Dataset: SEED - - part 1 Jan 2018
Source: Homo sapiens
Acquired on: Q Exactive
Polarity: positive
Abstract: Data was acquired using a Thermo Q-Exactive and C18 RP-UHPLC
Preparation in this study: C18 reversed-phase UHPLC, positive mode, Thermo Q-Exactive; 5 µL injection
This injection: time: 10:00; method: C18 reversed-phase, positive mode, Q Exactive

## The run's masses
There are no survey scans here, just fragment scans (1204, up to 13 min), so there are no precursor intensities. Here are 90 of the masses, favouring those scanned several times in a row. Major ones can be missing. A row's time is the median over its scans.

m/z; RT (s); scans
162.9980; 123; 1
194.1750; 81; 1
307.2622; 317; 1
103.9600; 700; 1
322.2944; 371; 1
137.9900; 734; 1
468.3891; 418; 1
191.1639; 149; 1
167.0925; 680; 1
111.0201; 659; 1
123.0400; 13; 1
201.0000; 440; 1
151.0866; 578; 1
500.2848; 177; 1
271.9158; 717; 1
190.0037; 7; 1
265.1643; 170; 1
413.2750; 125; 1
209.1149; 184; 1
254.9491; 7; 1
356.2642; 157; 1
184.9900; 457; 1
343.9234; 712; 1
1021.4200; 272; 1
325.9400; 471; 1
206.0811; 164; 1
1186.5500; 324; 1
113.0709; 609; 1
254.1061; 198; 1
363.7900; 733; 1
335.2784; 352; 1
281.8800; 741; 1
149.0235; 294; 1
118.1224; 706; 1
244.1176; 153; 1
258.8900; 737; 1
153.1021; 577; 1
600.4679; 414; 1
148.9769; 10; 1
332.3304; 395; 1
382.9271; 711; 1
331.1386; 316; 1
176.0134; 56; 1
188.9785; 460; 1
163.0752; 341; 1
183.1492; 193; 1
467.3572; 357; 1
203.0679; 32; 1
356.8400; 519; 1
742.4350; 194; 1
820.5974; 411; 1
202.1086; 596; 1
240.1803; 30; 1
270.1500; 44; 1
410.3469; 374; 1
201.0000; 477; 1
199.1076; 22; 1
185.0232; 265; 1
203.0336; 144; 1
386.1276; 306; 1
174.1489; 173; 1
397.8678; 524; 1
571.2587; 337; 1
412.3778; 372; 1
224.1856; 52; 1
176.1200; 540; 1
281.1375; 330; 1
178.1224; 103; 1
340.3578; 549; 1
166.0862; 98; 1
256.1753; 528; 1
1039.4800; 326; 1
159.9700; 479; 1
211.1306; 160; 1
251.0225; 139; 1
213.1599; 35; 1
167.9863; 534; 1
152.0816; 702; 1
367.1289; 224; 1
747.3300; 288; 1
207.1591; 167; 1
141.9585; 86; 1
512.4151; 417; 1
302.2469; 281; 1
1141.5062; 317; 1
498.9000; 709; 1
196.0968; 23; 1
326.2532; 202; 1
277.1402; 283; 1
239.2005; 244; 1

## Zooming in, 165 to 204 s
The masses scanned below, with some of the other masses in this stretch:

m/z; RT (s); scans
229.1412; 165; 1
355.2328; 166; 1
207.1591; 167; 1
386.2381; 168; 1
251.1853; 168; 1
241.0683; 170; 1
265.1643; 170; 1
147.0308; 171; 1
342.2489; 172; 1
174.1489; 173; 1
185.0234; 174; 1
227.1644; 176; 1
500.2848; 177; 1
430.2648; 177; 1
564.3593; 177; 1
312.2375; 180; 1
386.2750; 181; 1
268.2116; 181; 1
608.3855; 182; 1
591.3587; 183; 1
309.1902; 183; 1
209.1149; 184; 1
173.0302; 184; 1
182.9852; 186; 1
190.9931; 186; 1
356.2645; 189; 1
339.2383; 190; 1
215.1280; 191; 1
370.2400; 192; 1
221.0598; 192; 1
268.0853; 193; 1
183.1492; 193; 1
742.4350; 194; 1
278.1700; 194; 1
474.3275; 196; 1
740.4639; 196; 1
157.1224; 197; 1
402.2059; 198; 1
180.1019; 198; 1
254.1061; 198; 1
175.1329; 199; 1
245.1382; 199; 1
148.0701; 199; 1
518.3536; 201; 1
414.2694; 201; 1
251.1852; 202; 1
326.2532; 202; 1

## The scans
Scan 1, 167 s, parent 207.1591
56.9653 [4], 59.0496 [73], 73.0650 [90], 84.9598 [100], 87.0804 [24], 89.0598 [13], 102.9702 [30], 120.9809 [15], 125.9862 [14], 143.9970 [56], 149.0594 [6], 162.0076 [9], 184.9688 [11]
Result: Ion C10H23O4+, likely [M+H]+ of C10H22O4; structure open. Much of the strong signal is not assigned to this ion.

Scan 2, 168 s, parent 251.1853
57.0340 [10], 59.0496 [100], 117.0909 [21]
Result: [M+H]+ of C12H26O5; best candidate, uncertain: Tetrapropylene glycol, CC(O)COC(C)COC(C)COC(C)CO. (p = 0.53).
Candidates for C12H26O5 [M+H]+, with the chance of each: Tetrapropylene glycol, CC(O)COC(C)COC(C)COC(C)CO, p=53% | CC(O)COCC(C)OC(C)COCC(C)O, p=7% | 1-[2-[2-(2-hydroxypropoxy)propoxy]propoxy]propan-2-ol, CC(O)COCC(C)OCC(C)OCC(C)O, p=6% | 3-[3-[3-(3-hydroxypropoxy)propoxy]propoxy]propan-1-ol, OCCCOCCCOCCCOCCCO, p=4% | other, p=30%
Assigned peaks: 117.0909 C6H13O2+ | 59.0496 C3H7O+ | 57.0340 C3H5O+

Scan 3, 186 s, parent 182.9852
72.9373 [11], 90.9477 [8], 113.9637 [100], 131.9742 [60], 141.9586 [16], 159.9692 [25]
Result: Likely inorganic or metal-containing ion. (p = 0.80)

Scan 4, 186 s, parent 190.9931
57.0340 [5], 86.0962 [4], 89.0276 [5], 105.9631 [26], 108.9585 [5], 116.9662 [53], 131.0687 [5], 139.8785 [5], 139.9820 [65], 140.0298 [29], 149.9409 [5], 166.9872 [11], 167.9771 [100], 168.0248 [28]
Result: Likely inorganic or metal-containing ion. (p = 0.80)

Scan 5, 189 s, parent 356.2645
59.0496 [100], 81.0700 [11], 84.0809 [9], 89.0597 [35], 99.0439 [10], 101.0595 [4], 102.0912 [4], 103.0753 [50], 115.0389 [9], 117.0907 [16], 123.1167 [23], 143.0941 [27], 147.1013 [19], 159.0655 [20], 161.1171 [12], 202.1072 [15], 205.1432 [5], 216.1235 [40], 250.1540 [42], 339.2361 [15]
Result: Composition C16H38NO7+; not identified further. (p = 0.97). Likely class: Organooxygen compounds. This scan alone may not settle the call.
Assigned peaks: 161.1171 C8H17O3+ | 159.0655 C7H11O4+ | 147.1013 C7H15O3+ | 123.1167 C9H15+ | 117.0907 C6H13O2+ | 115.0389 C5H7O3+ | 103.0753 C5H11O2+ | 101.0595 C5H9O2+ | 99.0439 C5H7O2+ | 89.0597 C4H9O2+ | 81.0700 C6H9+ | 59.0496 C3H7O+

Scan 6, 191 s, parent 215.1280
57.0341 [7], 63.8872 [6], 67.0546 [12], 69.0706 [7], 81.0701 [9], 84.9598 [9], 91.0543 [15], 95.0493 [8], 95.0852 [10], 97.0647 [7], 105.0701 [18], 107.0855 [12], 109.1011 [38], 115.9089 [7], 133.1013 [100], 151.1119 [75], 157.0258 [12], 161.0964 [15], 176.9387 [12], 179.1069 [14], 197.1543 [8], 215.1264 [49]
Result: Tentatively the lipid FA 11:2;O2 (C11H18O4, [M+H]+). (p = 0.58).
Assigned peaks: 215.1264 precursor | 179.1069 C11H15O2+ | 161.0964 C11H13O+ | 151.1119 C10H15O+ | 133.1013 C10H13+ | 109.1011 C8H13+ | 107.0855 C8H11+ | 105.0701 C8H9+ | 97.0647 C6H9O+ | 95.0852 C7H11+ | 95.0493 C6H7O+ | 91.0543 C7H7+ | 81.0701 C6H9+ | 69.0706 C5H9+ | 67.0546 C5H7+ | 57.0341 C3H5O+

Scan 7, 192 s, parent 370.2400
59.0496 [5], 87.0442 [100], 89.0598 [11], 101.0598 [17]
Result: By mass alone: 101.0598 C5H9O2+, 89.0598 C4H9O2+, 87.0442 C4H7O2+, 59.0496 C3H7O+. Ranked ion formulas (unconfirmed): C20H36NO3S+, score 0.27.

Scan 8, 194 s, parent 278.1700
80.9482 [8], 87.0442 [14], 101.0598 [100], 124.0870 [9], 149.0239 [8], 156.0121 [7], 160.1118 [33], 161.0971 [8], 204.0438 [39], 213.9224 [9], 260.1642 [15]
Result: By mass alone: 160.1118 C11H14N+, 124.0870 C6H10N3+, 101.0598 C5H9O2+, 87.0442 C4H7O2+.

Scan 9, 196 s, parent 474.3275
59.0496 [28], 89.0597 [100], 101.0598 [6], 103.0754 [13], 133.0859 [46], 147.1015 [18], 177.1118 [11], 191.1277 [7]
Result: Ion C21H48NO10+, likely [M+NH4]+ of C21H44O10; structure open. (p = 0.99).
Candidates for C21H44O10 [M+NH4]+, with the chance of each: CCOCCOCCOCCOCCOCCOCCOCCOCCOCCOC, p=12% | other, p=88%
Assigned peaks: 191.1277 C9H19O4+ | 177.1118 C8H17O4+ | 147.1015 C7H15O3+ | 133.0859 C6H13O3+ | 103.0754 C5H11O2+ | 101.0598 C5H9O2+ | 89.0597 C4H9O2+ | 59.0496 C3H7O+

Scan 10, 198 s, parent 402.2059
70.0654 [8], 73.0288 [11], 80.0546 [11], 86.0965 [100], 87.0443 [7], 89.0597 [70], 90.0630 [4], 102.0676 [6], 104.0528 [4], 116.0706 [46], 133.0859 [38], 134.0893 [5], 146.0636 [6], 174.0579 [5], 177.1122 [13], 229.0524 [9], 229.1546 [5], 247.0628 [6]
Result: Ion C18H32N3O5S+, likely [M+H]+ of C18H31N3O5S; structure open. (p = 0.89). Likely class: Carboxylic acids and derivatives. This scan alone may not settle the call.
Candidates for C18H31N3O5S [M+H]+, with the chance of each: CCC(C)C(NC(=O)C(CCSC)NC(C)=O)C(=O)N1CCCC1C(=O)O (in silico), p=18% | other, p=82%
Assigned peaks: 247.0628 C10H15O5S+ | 229.1546 C11H21N2O3+ | 229.0524 C10H13O4S+ | 174.0579 C7H12NO2S+ | 146.0636 C6H12NOS+ | 116.0706 C5H10NO2+ | 104.0528 C4H10NS+ | 87.0443 C4H7O2+ | 86.0965 C5H12N+ | 73.0288 C3H5O2+ | 70.0654 C4H8N+

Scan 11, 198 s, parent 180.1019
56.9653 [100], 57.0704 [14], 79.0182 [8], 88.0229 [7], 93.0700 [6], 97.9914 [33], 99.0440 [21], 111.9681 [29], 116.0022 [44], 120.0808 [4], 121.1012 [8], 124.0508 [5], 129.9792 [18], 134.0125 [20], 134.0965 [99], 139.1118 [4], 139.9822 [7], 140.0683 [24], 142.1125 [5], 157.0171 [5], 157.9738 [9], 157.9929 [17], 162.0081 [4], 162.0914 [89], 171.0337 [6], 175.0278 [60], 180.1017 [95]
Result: Ion C10H14NO2+, likely [M+H]+ of C10H13NO2; structure open. Much of the strong signal is not assigned to this ion.

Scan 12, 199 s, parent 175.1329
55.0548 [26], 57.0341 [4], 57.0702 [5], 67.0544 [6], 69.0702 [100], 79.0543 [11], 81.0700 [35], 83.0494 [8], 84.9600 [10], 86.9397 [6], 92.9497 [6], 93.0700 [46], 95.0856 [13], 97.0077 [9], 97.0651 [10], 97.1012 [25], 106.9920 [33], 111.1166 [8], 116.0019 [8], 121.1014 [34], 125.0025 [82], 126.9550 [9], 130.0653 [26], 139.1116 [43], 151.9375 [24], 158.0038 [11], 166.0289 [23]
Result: Ion C9H19O3+, likely [M+H]+ of C9H18O3; structure open. (p = 0.98).
Assigned peaks: 139.1116 C9H15O+ | 121.1014 C9H13+ | 111.1166 C8H15+ | 97.1012 C7H13+ | 97.0651 C6H9O+ | 95.0856 C7H11+ | 93.0700 C7H9+ | 83.0494 C5H7O+ | 81.0700 C6H9+ | 79.0543 C6H7+ | 69.0702 C5H9+ | 67.0544 C5H7+ | 57.0702 C4H9+ | 57.0341 C3H5O+ | 55.0548 C4H7+

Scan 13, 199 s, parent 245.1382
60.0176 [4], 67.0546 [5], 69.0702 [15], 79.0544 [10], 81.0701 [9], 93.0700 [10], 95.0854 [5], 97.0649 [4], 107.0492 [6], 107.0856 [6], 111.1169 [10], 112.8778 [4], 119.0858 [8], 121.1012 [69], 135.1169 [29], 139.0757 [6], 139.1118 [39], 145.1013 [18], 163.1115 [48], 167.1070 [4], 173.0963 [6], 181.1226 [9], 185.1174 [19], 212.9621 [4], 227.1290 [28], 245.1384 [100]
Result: Ion C12H21O5+, likely [M+H]+ of C12H20O5; structure open. (p = 0.92).
Candidates for C12H20O5 [M+H]+, with the chance of each: Pandangolide 1a, CC1CCCCCC(O)C(=O)C(O)CC(=O)O1, p=9% | 6-[5-(carboxymethyl)oxolan-2-yl]hexanoic acid, O=C(O)CCCCCC1CCC(CC(=O)O)O1, p=5% | O=C(O)CCCCCCCC1OC(=O)CC1O, p=3% | other, p=83%
Assigned peaks: 245.1384 precursor | 185.1174 C10H17O3+ | 181.1226 C11H17O2+ | 173.0963 C12H13O+ | 167.1070 C10H15O2+ | 163.1115 C11H15O+ | 145.1013 C11H13+ | 139.1118 C9H15O+ | 139.0757 C8H11O2+ | 135.1169 C10H15+ | 121.1012 C9H13+ | 119.0858 C9H11+ | 111.1169 C8H15+ | 107.0856 C8H11+ | 107.0492 C7H7O+ | 97.0649 C6H9O+ | 95.0854 C7H11+ | 93.0700 C7H9+ | 81.0701 C6H9+ | 79.0544 C6H7+ | 69.0702 C5H9+ | 67.0546 C5H7+

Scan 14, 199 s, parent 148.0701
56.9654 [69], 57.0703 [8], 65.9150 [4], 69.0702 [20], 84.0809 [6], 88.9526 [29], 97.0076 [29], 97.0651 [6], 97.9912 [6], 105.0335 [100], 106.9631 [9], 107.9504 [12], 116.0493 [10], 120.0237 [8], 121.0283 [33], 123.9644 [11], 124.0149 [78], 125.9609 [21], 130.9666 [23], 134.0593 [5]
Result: Unassigned.

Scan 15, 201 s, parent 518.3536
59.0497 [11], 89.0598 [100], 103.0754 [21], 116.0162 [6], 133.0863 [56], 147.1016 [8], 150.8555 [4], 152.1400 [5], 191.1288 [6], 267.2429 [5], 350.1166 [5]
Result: Ion C23H52NO11+, likely [M+NH4]+ of C23H48O11; structure open. (p = 0.94).
Assigned peaks: 191.1288 C9H19O4+ | 147.1016 C7H15O3+ | 133.0863 C6H13O3+ | 103.0754 C5H11O2+ | 89.0598 C4H9O2+ | 59.0497 C3H7O+

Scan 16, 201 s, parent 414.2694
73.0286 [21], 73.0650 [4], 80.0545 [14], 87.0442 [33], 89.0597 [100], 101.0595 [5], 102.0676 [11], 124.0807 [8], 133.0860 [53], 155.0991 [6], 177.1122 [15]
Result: Composition C18H40NO9+; not identified further. (p = 0.99).
Candidates, with the chance of each: C=COCCOCCOCCOCCOCCOCCOCCOCCO as [M+NH4]+, p=45% | NCCOCCOCCOCCOCCOCCOCCOCCOCCO as [M+H]+, p=21% | CCCC(=O)OCCOCCOCCOCCOCCOCCOCCO as [M+NH4]+, p=4% | other, p=30%
Assigned peaks: 177.1122 C8H17O4+ | 133.0860 C6H13O3+ | 101.0595 C5H9O2+ | 89.0597 C4H9O2+ | 87.0442 C4H7O2+ | 73.0650 C4H9O+ | 73.0286 C3H5O2+

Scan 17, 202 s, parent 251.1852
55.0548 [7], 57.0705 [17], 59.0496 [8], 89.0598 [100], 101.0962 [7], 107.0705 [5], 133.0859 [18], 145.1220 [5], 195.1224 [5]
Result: C12H26O5, seen as [M+H]+. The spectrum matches Tetraethyleneglycol monobutyl ether, CCCCOCCOCCOCCOCCO (MSI level 2).
Assigned peaks: 195.1224 C8H19O5+ | 145.1220 C8H17O2+ | 133.0859 C6H13O3+ | 107.0705 C4H11O3+ | 101.0962 C6H13O+ | 89.0598 C4H9O2+ | 59.0496 C3H7O+ | 57.0705 C4H9+ | 55.0548 C4H7+

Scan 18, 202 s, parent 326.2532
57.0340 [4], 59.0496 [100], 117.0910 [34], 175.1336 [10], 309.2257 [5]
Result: [M+NH4]+ of C15H32O6, probably PPG (5), CC(O)COC(C)COC(C)COC(C)COC(C)CO. (p = 0.70).
Candidates for C15H32O6 [M+NH4]+, with the chance of each: PPG (5), CC(O)COC(C)COC(C)COC(C)COC(C)CO, p=70% | OCCCOCCCOCCCOCCCOCCCO, p=9% | CC(O)COCC(C)OC(C)COCC(C)OC(C)CO, p=3% | other, p=18%
Assigned peaks: 175.1336 C9H19O3+ | 117.0910 C6H13O2+ | 59.0496 C3H7O+ | 57.0340 C3H5O+

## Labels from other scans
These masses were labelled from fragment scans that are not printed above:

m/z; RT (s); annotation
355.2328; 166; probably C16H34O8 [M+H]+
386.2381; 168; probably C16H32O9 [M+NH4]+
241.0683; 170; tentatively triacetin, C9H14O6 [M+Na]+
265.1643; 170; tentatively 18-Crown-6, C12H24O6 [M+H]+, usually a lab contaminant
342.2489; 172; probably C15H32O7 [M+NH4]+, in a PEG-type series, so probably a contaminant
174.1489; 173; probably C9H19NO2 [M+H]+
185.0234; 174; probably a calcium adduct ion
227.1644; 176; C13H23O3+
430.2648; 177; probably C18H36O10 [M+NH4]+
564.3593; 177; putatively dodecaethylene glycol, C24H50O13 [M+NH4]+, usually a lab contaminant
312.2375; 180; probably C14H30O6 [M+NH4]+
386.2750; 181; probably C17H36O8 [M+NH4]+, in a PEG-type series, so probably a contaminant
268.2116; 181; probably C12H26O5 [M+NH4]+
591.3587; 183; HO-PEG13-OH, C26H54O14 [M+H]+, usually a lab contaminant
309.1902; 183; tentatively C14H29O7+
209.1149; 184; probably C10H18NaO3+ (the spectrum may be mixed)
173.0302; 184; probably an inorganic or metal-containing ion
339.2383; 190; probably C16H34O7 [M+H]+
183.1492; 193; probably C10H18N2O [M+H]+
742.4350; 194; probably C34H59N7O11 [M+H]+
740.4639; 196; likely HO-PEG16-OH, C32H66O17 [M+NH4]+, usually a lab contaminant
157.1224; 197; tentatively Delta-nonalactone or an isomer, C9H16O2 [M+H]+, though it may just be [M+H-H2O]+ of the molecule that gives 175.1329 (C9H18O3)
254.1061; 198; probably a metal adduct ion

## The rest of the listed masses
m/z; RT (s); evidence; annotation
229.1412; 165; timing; probably [M+Na]+ of the molecule that gives 207.1591 (C10H22O4)
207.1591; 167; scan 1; probably C10H22O4 [M+H]+ (the spectrum may be mixed)
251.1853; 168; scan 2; tentatively Tetrapropylene glycol, C12H26O5 [M+H]+, usually a lab contaminant
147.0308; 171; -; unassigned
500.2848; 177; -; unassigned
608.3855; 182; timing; probably [M+NH4]+ of the molecule that gives 591.3587 (HO-PEG13-OH), usually a lab contaminant
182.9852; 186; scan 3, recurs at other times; probably an inorganic or metal-containing ion (perhaps background, or a peak's tail)
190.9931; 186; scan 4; probably an inorganic or metal-containing ion
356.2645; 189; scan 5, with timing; probably [M+NH4]+ of the molecule that gives 339.2383 (C16H34O7)
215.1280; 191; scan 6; tentatively FA 11:2;O2, C11H18O4 [M+H]+
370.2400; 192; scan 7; unassigned
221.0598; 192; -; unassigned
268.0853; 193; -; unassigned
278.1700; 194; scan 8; unassigned
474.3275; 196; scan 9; probably C21H44O10 [M+NH4]+, in a PEG-type series, so probably a contaminant
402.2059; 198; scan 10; probably C18H31N3O5S [M+H]+
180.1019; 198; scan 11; probably C10H13NO2 [M+H]+ (the spectrum may be mixed)
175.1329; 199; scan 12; probably C9H18O3 [M+H]+
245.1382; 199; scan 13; probably C12H20O5 [M+H]+
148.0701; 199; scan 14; unassigned
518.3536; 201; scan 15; probably C23H48O11 [M+NH4]+, in a PEG-type series, so probably a contaminant
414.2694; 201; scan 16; C18H40NO9+
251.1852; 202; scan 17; putatively Tetraethyleneglycol monobutyl ether, C12H26O5 [M+H]+, usually a lab contaminant
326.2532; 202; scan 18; likely PPG (5), C15H32O6 [M+NH4]+, usually a lab contaminant

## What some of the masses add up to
- At 167 s, 2 masses probably come from one molecule, C10H22O4: 207.1591 [M+H]+ and 229.1412 [M+Na]+.
- At 183 s, 2 masses probably come from one molecule, HO-PEG13-OH (C26H54O14), usually a lab contaminant: 591.3587 [M+H]+ and 608.3855 [M+NH4]+.
- At 190 s, 2 masses probably come from one molecule, C16H34O7: 339.2383 [M+H]+ and 356.2645 [M+NH4]+.